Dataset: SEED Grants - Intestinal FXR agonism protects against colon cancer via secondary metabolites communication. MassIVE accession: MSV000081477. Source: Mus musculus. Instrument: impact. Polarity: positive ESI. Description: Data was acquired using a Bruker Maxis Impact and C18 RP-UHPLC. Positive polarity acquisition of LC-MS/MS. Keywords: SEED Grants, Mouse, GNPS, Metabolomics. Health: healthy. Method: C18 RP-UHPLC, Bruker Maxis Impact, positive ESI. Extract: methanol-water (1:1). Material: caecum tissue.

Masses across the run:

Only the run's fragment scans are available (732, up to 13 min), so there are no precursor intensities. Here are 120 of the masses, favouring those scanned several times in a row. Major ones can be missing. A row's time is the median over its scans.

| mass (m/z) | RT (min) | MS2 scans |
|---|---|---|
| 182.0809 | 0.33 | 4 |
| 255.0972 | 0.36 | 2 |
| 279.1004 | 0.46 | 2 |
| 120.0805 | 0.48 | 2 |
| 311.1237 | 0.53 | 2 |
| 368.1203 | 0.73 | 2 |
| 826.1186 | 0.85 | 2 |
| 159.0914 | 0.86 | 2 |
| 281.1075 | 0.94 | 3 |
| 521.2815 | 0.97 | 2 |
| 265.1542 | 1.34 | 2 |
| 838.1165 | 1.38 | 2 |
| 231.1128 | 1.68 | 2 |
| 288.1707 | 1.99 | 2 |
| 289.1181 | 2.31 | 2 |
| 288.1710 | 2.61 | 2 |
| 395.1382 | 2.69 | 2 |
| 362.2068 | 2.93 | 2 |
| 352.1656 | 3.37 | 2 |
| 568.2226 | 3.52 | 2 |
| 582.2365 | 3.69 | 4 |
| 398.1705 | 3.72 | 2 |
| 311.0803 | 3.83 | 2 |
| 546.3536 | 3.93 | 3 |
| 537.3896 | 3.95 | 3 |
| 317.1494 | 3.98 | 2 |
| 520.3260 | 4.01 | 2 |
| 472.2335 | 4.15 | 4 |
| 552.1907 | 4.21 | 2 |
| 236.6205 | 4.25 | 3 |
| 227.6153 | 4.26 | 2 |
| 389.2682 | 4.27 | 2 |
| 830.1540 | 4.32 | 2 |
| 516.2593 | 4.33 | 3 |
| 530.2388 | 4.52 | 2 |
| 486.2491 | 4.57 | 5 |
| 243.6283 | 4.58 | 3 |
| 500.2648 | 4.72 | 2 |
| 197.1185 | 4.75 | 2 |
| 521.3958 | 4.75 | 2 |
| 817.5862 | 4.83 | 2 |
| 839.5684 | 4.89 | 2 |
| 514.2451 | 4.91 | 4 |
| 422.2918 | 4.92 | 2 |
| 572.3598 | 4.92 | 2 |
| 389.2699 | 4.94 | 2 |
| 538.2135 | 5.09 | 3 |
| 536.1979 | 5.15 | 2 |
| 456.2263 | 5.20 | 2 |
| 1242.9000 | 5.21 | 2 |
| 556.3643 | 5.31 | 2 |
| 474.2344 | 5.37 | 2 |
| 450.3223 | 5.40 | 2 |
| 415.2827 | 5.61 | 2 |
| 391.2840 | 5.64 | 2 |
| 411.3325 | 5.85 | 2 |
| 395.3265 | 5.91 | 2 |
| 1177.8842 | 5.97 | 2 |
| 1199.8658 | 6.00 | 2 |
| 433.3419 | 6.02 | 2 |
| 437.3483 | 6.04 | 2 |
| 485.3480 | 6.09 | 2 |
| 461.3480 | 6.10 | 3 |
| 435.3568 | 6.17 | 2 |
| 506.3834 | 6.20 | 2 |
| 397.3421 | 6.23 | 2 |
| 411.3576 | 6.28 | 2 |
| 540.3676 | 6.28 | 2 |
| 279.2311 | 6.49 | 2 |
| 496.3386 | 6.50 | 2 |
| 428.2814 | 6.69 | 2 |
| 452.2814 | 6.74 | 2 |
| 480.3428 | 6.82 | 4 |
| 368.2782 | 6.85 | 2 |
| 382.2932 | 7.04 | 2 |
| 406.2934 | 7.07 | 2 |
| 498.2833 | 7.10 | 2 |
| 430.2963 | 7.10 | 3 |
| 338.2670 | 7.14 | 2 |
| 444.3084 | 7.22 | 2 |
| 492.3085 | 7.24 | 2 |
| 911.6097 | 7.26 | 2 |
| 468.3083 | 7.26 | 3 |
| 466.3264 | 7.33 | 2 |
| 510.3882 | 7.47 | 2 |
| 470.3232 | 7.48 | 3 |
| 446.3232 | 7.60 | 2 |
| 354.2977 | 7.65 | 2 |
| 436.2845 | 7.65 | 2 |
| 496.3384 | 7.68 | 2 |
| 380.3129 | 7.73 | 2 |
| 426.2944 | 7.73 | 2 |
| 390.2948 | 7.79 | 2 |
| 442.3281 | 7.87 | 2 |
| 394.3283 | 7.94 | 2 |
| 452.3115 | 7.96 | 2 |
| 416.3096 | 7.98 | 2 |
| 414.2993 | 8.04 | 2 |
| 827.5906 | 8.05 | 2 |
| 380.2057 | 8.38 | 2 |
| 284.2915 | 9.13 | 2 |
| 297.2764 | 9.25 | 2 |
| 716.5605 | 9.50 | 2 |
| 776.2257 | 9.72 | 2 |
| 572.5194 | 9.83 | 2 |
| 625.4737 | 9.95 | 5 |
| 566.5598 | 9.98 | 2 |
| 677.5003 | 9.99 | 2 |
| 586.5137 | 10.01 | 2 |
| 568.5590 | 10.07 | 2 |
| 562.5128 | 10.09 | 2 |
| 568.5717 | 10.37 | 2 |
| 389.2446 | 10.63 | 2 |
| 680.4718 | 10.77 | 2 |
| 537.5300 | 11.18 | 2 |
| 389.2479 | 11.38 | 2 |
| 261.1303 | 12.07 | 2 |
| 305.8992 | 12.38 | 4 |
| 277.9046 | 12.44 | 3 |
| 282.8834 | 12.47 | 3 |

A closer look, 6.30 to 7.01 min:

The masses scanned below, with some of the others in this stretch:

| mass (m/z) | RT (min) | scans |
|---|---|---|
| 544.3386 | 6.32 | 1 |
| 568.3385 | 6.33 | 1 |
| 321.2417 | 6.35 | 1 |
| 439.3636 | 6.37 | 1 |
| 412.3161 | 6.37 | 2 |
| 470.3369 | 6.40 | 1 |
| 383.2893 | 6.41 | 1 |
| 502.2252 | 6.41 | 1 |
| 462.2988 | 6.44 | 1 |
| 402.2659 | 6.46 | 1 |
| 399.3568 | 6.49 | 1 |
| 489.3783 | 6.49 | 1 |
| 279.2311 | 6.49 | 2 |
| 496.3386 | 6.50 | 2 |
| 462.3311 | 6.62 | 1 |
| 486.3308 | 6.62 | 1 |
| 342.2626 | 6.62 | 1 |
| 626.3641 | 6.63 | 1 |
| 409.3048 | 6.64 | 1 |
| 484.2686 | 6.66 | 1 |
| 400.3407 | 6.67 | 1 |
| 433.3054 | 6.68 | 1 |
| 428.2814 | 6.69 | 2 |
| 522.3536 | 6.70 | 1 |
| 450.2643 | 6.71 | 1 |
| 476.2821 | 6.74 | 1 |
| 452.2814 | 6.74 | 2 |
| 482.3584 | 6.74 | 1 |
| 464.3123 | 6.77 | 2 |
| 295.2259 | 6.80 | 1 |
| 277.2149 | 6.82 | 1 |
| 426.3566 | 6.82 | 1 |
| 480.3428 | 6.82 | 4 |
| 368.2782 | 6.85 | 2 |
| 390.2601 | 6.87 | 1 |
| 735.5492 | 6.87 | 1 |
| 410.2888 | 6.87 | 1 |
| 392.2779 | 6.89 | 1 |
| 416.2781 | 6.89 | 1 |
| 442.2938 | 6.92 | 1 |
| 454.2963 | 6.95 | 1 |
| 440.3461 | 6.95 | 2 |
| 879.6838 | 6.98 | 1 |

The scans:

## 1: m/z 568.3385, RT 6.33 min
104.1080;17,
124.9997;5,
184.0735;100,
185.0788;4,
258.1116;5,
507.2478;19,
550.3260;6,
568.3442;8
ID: Probably LPC 22:6, C30H50NO7P, as [M+H]+.
Fragment ions: 104.1080 C5H14NO+; 124.9997 C2H6O4P+; 550.3260 C30H49NO6P+; 568.3442 precursor

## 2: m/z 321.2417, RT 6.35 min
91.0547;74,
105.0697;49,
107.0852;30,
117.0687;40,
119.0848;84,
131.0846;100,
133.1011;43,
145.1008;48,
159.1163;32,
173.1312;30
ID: Ion C20H33O3+, likely [M+H]+ of C20H32O3; structure open.
Fragment ions: 91.0547 C7H7+; 105.0697 C8H9+; 107.0852 C8H11+; 117.0687 C9H9+; 119.0848 C9H11+; 131.0846 C10H11+; 133.1011 C10H13+; 145.1008 C11H13+; 159.1163 C12H15+; 173.1312 C13H17+

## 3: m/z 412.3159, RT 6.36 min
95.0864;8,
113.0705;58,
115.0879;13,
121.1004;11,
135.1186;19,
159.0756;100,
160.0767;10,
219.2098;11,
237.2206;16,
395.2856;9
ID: Tentatively the lipid FA 16:1 amide of citrulline (C22H41N3O4, [M+H]+).
Fragment ions: 95.0864 C7H11+; 113.0705 C5H9N2O+; 115.0879 C5H11N2O+; 121.1004 C9H13+; 159.0756 C6H11N2O3+; 219.2098 C16H27+; 237.2206 C16H29O+; 395.2856 C22H39N2O4+

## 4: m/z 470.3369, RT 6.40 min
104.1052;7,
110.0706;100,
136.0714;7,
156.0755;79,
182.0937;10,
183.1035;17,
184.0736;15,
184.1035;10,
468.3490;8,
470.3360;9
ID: Ion C28H44N3O3+, likely [M+H]+ of C28H43N3O3; structure open. Class: Carboxylic acids and derivatives.
Ranked candidates for C28H43N3O3 [M+H]+: 0.21 His-C22:4, CCCCCC=CCC=CCC=CCC=CCCCCCC(=O)NC(Cc1ncc[nH]1)C(=O)O; 0.79 not listed
Fragment ions: 104.1052 C5H14NO+; 110.0706 C5H8N3+; 136.0714 C3H10N3O3+; 156.0755 C6H10N3O2+; 470.3360 precursor

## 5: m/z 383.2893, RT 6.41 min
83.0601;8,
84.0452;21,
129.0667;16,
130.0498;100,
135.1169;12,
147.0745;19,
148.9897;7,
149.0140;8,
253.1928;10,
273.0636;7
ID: Probably FA 16:1 amide of glutamine, C21H38N2O4, as [M+H]+.
Fragment ions: 83.0601 C4H7N2+; 84.0452 C4H6NO+; 129.0667 C5H9N2O2+; 130.0498 C5H8NO3+; 135.1169 C10H15+; 147.0745 C5H11N2O3+

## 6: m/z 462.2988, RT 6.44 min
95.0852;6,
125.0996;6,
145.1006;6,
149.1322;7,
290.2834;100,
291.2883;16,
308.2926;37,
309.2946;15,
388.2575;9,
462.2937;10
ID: Best ion formula, uncertain: C23H45NO6P+. This scan alone may not settle the call.
Fragment ions: 95.0852 C7H11+; 145.1006 C11H13+; 149.1322 C11H17+; 290.2834 C20H36N+; 308.2926 C20H38NO+; 388.2575 C20H39NO4P+; 462.2937 precursor

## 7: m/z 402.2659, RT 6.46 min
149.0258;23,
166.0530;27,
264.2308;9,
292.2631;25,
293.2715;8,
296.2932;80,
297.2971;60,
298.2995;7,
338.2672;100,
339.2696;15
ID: Ion C21H40NO4S+, likely [M+H]+ of C21H39NO4S; structure open. Class: Carboxylic acids and derivatives.
Fragment ions: 149.0258 C5H9O3S+; 166.0530 C5H12NO3S+; 264.2308 C17H30NO+; 292.2631 C19H34NO+; 296.2932 C19H38NO+; 338.2672 C20H36NO3+

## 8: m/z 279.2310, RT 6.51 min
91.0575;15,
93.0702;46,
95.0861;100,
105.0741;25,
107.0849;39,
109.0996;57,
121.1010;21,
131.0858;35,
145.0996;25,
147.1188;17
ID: Probably FA 18:3, C18H30O2, as [M+H]+.
Fragment ions: 93.0702 C7H9+; 95.0861 C7H11+; 107.0849 C8H11+; 109.0996 C8H13+; 121.1010 C9H13+; 131.0858 C10H11+; 145.0996 C11H13+

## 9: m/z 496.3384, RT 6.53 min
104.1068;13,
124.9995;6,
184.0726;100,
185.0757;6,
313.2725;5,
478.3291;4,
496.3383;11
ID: Level 3: LPC 16:0 | C24H50NO7P | [M+H]+.
Fragment ions: 104.1068 C5H14NO+; 124.9995 C2H6O4P+; 184.0726 C5H15NO4P+; 313.2725 C19H37O3+; 496.3383 precursor

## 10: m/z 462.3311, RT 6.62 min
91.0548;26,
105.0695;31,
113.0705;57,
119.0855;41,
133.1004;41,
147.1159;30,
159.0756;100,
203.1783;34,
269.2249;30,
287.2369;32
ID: Ion C26H44N3O4+, likely [M+H]+ of C26H43N3O4; structure open. Class: Carboxylic acids and derivatives.
Fragment ions: 91.0548 C7H7+; 105.0695 C8H9+; 113.0705 C5H9N2O+; 119.0855 C9H11+; 133.1004 C10H13+; 147.1159 C11H15+; 159.0756 C6H11N2O3+; 203.1783 C15H23+; 269.2249 C20H29+; 287.2369 C20H31O+

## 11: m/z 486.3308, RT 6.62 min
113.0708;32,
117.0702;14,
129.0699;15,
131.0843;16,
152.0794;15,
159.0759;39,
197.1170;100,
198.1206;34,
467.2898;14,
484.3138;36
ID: Ion C28H44N3O4+, likely [M+H]+ of C28H43N3O4; structure open.
Fragment ions: 113.0708 C5H9N2O+; 117.0702 C9H9+; 129.0699 C10H9+; 131.0843 C10H11+; 159.0759 C6H11N2O3+; 197.1170 C11H17O3+

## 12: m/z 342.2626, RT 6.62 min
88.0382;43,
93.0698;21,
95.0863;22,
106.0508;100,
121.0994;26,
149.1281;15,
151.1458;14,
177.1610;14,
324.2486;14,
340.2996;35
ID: The ion is C19H36NO4+. Class: Carboxylic acids and derivatives.
Fragment ions: 88.0382 C3H6NO2+; 93.0698 C7H9+; 95.0863 C7H11+; 106.0508 C3H8NO3+; 121.0994 C9H13+; 151.1458 C11H19+; 324.2486 C19H34NO3+

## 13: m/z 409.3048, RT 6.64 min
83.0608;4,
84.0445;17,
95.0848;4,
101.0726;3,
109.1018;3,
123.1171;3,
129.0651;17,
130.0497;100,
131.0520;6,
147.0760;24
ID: Tentatively the lipid FA 18:2 amide of glutamine (C23H40N2O4, [M+H]+).
Fragment ions: 84.0445 C4H6NO+; 129.0651 C5H9N2O2+; 130.0497 C5H8NO3+; 147.0760 C5H11N2O3+

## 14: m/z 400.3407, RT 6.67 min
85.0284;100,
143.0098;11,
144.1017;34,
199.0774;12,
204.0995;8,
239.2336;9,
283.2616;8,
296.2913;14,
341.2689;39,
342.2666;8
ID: Level 3: CAR 16:0 | C23H45NO4 | [M+H]+.
Fragment ions: 85.0284 C4H5O2+; 144.1017 C7H14NO2+; 239.2336 C16H31O+; 283.2616 C18H35O2+; 296.2913 C19H38NO+; 341.2689 C20H37O4+; 342.2666 C19H36NO4+

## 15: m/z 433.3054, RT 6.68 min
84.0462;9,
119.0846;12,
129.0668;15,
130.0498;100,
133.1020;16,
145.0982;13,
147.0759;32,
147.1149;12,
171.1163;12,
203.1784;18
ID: Tentative: FA 20:4 amide of glutamine (C25H40N2O4, [M+H]+). The chain is known only by its carbons and double bonds. Compound class: N-acyl amide.
Fragment ions: 119.0846 C9H11+; 129.0668 C5H9N2O2+; 130.0498 C5H8NO3+; 133.1020 C10H13+; 145.0982 C6H13N2O2+; 147.0759 C5H11N2O3+; 147.1149 C11H15+; 171.1163 C13H15+; 203.1784 C15H23+

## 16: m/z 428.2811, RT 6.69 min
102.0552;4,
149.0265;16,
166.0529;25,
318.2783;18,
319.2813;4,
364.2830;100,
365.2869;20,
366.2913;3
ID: Ion C23H42NO4S+, likely [M+H]+ of C23H41NO4S; structure open. This scan alone may not settle the call.
Fragment ions: 149.0265 C5H9O3S+; 166.0529 C5H12NO3S+

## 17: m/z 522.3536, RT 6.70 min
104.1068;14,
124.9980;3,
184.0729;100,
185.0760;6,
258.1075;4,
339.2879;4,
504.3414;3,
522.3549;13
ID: Level 3: LPC 18:1 | C26H52NO7P | [M+H]+.
Fragment ions: 104.1068 C5H14NO+; 184.0729 C5H15NO4P+; 339.2879 C21H39O3+; 522.3549 precursor

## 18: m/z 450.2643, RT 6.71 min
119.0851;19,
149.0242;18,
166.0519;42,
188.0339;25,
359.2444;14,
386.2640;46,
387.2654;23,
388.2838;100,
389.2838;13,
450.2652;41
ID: Comes out with scan 16, and the two masses fit one molecule, C23H41NO4S, as [M+H]+ there and [M+Na]+ here. That would make the ion C23H41NNaO4S+.
Fragment ions: 119.0851 C9H11+; 149.0242 C8H5O3+; 166.0519 C5H12NO3S+; 386.2640 C22H37NNaO3+; 388.2838 C22H39NNaO3+; 450.2652 precursor

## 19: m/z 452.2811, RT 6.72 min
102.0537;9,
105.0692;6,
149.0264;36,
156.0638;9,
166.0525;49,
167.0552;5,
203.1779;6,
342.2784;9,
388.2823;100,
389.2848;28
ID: Ion C25H42NO4S+, likely [M+H]+ of C25H41NO4S; structure open. Class: Carboxylic acids and derivatives.
Fragment ions: 102.0537 C4H8NO2+; 105.0692 C8H9+; 149.0264 C5H9O3S+; 156.0638 C7H10NO3+; 166.0525 C5H12NO3S+; 203.1779 C15H23+

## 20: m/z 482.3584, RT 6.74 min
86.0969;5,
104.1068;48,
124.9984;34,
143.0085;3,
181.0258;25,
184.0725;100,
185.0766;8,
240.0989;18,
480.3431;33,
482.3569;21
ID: Level 3: C24H52NO6P | [M+H]+ | LPC O-16:0 or isomer. (ether lysophosphatidylcholine).
Fragment ions: 104.1068 C5H14NO+; 124.9984 C2H6O4P+; 184.0725 C5H15NO4P+; 482.3569 precursor

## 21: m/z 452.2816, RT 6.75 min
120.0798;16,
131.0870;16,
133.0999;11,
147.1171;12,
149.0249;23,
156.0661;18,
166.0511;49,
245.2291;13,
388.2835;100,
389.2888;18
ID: Best ion formula, uncertain: C25H42NO4S+.
Fragment ions: 120.0798 C8H10N+; 133.0999 C10H13+; 147.1171 C11H15+; 149.0249 C5H9O3S+; 156.0661 C7H10NO3+; 245.2291 C15H33S+

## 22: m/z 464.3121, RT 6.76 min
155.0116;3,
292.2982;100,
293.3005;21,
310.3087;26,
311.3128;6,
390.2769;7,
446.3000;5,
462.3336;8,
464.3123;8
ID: Ion C23H47NO6P+, likely [M+H]+ of C23H46NO6P; structure open. Class: Glycerophospholipids.
Ranked candidates for C23H46NO6P [M+H]+: 0.14 CCCCCC=CCC=CCCCCCCCCNCCOP(=O)(O)OCC(O)CO (in silico); 0.86 not listed
Fragment ions: 292.2982 C20H38N+; 310.3087 C20H40NO+; 390.2769 C20H41NO4P+; 446.3000 C23H45NO5P+; 464.3123 precursor

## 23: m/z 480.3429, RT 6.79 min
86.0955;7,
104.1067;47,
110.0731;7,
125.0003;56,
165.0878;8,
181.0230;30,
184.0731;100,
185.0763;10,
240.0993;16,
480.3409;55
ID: Ion C24H51NO6P+, likely [M+H]+ of C24H50NO6P; structure open. Class: Glycerophospholipids.
Ranked candidates for C24H50NO6P [M+H]+: 0.19 CCCCC=CCCCCCCCCCCOCC(CO)OP(=O)([O-])OCC[N+](C)(C)C; 0.05 CCCCCCCCCCCCCCC=COCC(CO)OP(=O)([O-])OCC[N+](C)(C)C; 0.76 not listed
Fragment ions: 86.0955 C5H12N+; 104.1067 C5H14NO+; 125.0003 C2H6O4P+; 480.3409 precursor

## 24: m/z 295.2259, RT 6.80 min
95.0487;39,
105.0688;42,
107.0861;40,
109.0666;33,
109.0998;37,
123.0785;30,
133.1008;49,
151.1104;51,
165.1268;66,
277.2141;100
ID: Ion C18H31O3+, likely [M+H]+ of C18H30O3; structure open.
Fragment ions: 95.0487 C6H7O+; 105.0688 C8H9+; 107.0861 C8H11+; 109.0998 C8H13+; 123.0785 C8H11O+; 133.1008 C10H13+; 151.1104 C10H15O+; 165.1268 C11H17O+; 277.2141 C18H29O2+

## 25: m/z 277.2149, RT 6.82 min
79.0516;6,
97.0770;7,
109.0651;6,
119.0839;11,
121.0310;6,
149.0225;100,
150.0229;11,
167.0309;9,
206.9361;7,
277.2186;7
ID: Best ion formula, uncertain: C18H29O2+. Some main peaks are unassigned, so the spectrum may be mixed.

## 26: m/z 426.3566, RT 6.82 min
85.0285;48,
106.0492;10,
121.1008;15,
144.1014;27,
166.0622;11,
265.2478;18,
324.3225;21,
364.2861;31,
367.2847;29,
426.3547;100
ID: acylcarnitine; CAR 18:1; C25H47NO4; [M+H]+.
Fragment ions: 85.0285 C4H5O2+; 106.0492 C3H8NO3+; 121.1008 C9H13+; 144.1014 C7H14NO2+; 324.3225 C21H42NO+; 364.2861 C22H38NO3+; 367.2847 C22H39O4+; 426.3547 precursor

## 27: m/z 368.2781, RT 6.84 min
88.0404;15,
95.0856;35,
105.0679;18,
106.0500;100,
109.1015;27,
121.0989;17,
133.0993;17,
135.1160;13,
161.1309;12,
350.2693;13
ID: The ion is C21H38NO4+. Class: Carboxylic acids and derivatives.
Fragment ions: 88.0404 C3H6NO2+; 95.0856 C7H11+; 105.0679 C8H9+; 106.0500 C3H8NO3+; 109.1015 C8H13+; 133.0993 C10H13+; 135.1160 C10H15+; 161.1309 C12H17+; 350.2693 C21H36NO3+

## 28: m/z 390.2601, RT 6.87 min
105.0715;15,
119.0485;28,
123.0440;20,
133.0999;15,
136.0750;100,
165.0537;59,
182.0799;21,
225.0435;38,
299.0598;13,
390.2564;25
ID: Tentatively the lipid FA 18:2 amide of serine (C21H37NO4, [M+Na]+). This ion alone may not settle the call.
Fragment ions: 119.0485 C8H7O+; 123.0440 C7H7O2+; 136.0750 C8H10NO+; 390.2564 precursor

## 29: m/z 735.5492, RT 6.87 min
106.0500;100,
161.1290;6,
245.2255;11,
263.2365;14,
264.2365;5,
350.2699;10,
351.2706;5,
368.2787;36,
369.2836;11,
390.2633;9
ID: Elutes with scan 28, and together they fit one molecule, C21H37NO4, as [M+Na]+ there and [2M+H]+ here. The ion is then C42H75N2O8+.
Ranked candidates for C42H74N2O8 [M+H]+: 0.40 CCCCCC=CCC=CCCCCCCCC(=O)NC(CO)C(=O)OCCCCCCCCC=CCCCCCCCC(=O)NC(CO)C(=O)O; 0.60 not listed
Fragment ions: 106.0500 C3H8NO3+; 161.1290 C7H17N2O2+; 245.2255 C18H29+; 263.2365 C18H31O+; 350.2699 C21H36NO3+; 368.2787 C21H38NO4+; 390.2633 C23H36NO4+

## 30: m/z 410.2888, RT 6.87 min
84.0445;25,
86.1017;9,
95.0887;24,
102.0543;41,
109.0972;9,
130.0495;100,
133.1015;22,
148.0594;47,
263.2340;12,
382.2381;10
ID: Tentatively the lipid FA 18:2 amide of glutamic acid (C23H39NO5, [M+H]+).
Fragment ions: 84.0445 C4H6NO+; 102.0543 C4H8NO2+; 130.0495 C5H8NO3+; 133.1015 C10H13+; 148.0594 C5H10NO4+; 263.2340 C18H31O+

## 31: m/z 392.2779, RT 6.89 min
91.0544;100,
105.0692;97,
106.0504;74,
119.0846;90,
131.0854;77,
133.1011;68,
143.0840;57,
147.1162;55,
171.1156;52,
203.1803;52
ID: Ion C23H38NO4+, likely [M+H]+ of C23H37NO4; structure open. Class: Carboxylic acids and derivatives.
Fragment ions: 91.0544 C7H7+; 105.0692 C8H9+; 106.0504 C3H8NO3+; 119.0846 C9H11+; 131.0854 C10H11+; 133.1011 C10H13+; 143.0840 C11H11+; 147.1162 C11H15+; 171.1156 C13H15+; 203.1803 C15H23+

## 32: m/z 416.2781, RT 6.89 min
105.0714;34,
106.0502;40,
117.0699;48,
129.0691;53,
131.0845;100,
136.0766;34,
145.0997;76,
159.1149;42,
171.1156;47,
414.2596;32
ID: Level 3: C25H37NO4 | [M+H]+ | FA 22:6 amide of serine or isomer. The chain is known only by its carbons and double bonds. Compound class: N-acyl amide.
Fragment ions: 105.0714 C8H9+; 106.0502 C3H8NO3+; 117.0699 C9H9+; 129.0691 C10H9+; 131.0845 C10H11+; 145.0997 C11H13+; 159.1149 C12H15+; 171.1156 C13H15+

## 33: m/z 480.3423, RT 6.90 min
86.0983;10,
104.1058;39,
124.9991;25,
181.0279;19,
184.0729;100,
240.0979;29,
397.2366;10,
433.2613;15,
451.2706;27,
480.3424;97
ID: Ion C24H51NO6P+, likely [M+H]+ of C24H50NO6P; structure open. Class: Glycerophospholipids.
Fragment ions: 104.1058 C5H14NO+; 124.9991 C2H6O4P+; 184.0729 C5H15NO4P+; 240.0979 C8H19NO5P+; 480.3424 precursor

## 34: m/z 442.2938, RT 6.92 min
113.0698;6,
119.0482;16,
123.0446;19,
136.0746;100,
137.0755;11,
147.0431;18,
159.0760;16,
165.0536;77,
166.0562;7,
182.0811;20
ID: C27H39NO4, [M+H]+: FA 18:3 amide of tyrosine or an isomer (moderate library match). Compound class: N-acyl amide.
Fragment ions: 119.0482 C8H7O+; 123.0446 C7H7O2+; 136.0746 C8H10NO+; 147.0431 C9H7O2+; 165.0536 C9H9O3+; 182.0811 C9H12NO3+

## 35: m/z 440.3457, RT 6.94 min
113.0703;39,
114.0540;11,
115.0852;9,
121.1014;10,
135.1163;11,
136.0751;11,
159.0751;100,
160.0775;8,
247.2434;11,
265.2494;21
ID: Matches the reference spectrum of FA 18:1 amide of citrulline: C24H45N3O4, ion [M+H]+. Belongs to N-acyl amide.
Fragment ions: 113.0703 C5H9N2O+; 114.0540 C5H8NO2+; 115.0852 C5H11N2O+; 121.1014 C9H13+; 135.1163 C10H15+; 159.0751 C6H11N2O3+; 247.2434 C18H31+; 265.2494 C18H33O+

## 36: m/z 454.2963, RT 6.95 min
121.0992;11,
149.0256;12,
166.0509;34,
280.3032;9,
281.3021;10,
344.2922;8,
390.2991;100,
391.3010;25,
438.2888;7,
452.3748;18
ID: Best ion formula, uncertain: C25H44NO4S+.
Fragment ions: 121.0992 C9H13+; 149.0256 C5H9O3S+; 344.2922 C23H38NO+

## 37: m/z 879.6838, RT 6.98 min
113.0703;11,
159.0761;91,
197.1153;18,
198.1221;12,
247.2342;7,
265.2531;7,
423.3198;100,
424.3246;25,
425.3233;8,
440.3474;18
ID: Appears at about the same time as scan 35, and together they fit one molecule, C24H45N3O4, as [M+H]+ there and [2M+H]+ here. That would make the ion C48H91N6O8+.
Fragment ions: 113.0703 C5H9N2O+; 159.0761 C6H11N2O3+; 198.1221 C9H16N3O2+; 265.2531 C18H33O+

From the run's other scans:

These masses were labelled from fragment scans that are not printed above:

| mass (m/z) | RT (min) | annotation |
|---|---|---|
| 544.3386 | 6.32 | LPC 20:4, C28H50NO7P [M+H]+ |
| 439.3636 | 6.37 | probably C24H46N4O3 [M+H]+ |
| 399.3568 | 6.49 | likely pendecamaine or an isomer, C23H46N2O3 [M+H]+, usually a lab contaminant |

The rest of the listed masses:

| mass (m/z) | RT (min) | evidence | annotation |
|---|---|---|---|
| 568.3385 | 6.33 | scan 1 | likely LPC 22:6, C30H50NO7P [M+H]+ |
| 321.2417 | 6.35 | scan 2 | probably C20H32O3 [M+H]+ |
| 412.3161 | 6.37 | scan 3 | tentatively FA 16:1 amide of citrulline, C22H41N3O4 [M+H]+ |
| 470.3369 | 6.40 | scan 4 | probably C28H43N3O3 [M+H]+ |
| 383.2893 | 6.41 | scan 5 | likely FA 16:1 amide of glutamine, C21H38N2O4 [M+H]+ |
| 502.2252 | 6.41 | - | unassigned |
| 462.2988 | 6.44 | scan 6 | tentatively C23H45NO6P+ |
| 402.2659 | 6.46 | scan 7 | probably C21H39NO4S [M+H]+ |
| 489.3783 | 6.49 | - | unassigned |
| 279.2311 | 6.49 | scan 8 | likely FA 18:3, C18H30O2 [M+H]+ |
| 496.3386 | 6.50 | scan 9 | LPC 16:0, C24H50NO7P [M+H]+ |
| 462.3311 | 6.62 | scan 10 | probably C26H43N3O4 [M+H]+ |
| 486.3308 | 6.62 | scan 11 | probably C28H43N3O4 [M+H]+ |
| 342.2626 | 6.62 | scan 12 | C19H36NO4+ |
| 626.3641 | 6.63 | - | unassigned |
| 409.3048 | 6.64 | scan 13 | tentatively FA 18:2 amide of glutamine, C23H40N2O4 [M+H]+ |
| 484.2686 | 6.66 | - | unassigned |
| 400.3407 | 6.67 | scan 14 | CAR 16:0, C23H45NO4 [M+H]+ |
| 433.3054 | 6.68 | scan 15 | tentatively FA 20:4 amide of glutamine or an isomer, C25H40N2O4 [M+H]+ |
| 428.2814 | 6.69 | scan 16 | probably C23H41NO4S [M+H]+ |
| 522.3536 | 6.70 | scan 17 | LPC 18:1, C26H52NO7P [M+H]+ |
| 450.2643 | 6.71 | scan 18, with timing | probably [M+Na]+ of the molecule that gives 428.2814 (C23H41NO4S) |
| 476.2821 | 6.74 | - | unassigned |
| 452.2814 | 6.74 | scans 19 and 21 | probably C25H41NO4S [M+H]+ |
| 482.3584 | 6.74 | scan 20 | tentatively LPC O-16:0 or an isomer, C24H52NO6P [M+H]+ |
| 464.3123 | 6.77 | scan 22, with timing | probably C23H46NO6P [M+H]+, though it may just be [M+K]+ of the molecule that gives 426.3566 (CAR 18:1) |
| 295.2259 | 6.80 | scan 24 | probably C18H30O3 [M+H]+ |
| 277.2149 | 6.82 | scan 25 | tentatively C18H29O2+ (the spectrum may be mixed) |
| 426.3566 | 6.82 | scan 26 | CAR 18:1, C25H47NO4 [M+H]+ |
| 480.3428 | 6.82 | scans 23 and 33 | probably C24H50NO6P [M+H]+ |
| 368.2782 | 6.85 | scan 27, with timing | probably [M+H]+ of the molecule that gives 390.2601 (tentatively FA 18:2 amide of serine) |
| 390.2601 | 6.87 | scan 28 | tentatively FA 18:2 amide of serine, C21H37NO4 [M+Na]+ |
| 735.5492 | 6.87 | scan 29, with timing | probably [2M+H]+ of the molecule that gives 390.2601 (tentatively FA 18:2 amide of serine) |
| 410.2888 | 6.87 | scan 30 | tentatively FA 18:2 amide of glutamic acid, C23H39NO5 [M+H]+ |
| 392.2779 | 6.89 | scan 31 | probably C23H37NO4 [M+H]+ |
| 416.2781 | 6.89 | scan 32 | tentatively FA 22:6 amide of serine or an isomer, C25H37NO4 [M+H]+ |
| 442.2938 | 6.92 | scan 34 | tentatively FA 18:3 amide of tyrosine or an isomer, C27H39NO4 [M+H]+ |
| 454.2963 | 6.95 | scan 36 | tentatively C25H44NO4S+ |
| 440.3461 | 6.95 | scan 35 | putatively FA 18:1 amide of citrulline, C24H45N3O4 [M+H]+ |
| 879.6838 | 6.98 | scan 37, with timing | probably [2M+H]+ of the molecule that gives 440.3461 (putatively FA 18:1 amide of citrulline) |

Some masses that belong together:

- At 6.69 min, 2 masses probably come from one molecule, C23H41NO4S: 428.2814 [M+H]+ and 450.2643 [M+Na]+.
- At 6.87 min, 3 masses probably come from one molecule, tentatively FA 18:2 amide of serine (C21H37NO4): 390.2601 [M+Na]+, 368.2782 [M+H]+ and 735.5492 [2M+H]+.
- At 6.95 min, 2 masses probably come from one molecule, putatively FA 18:1 amide of citrulline (C24H45N3O4): 440.3461 [M+H]+ and 879.6838 [2M+H]+.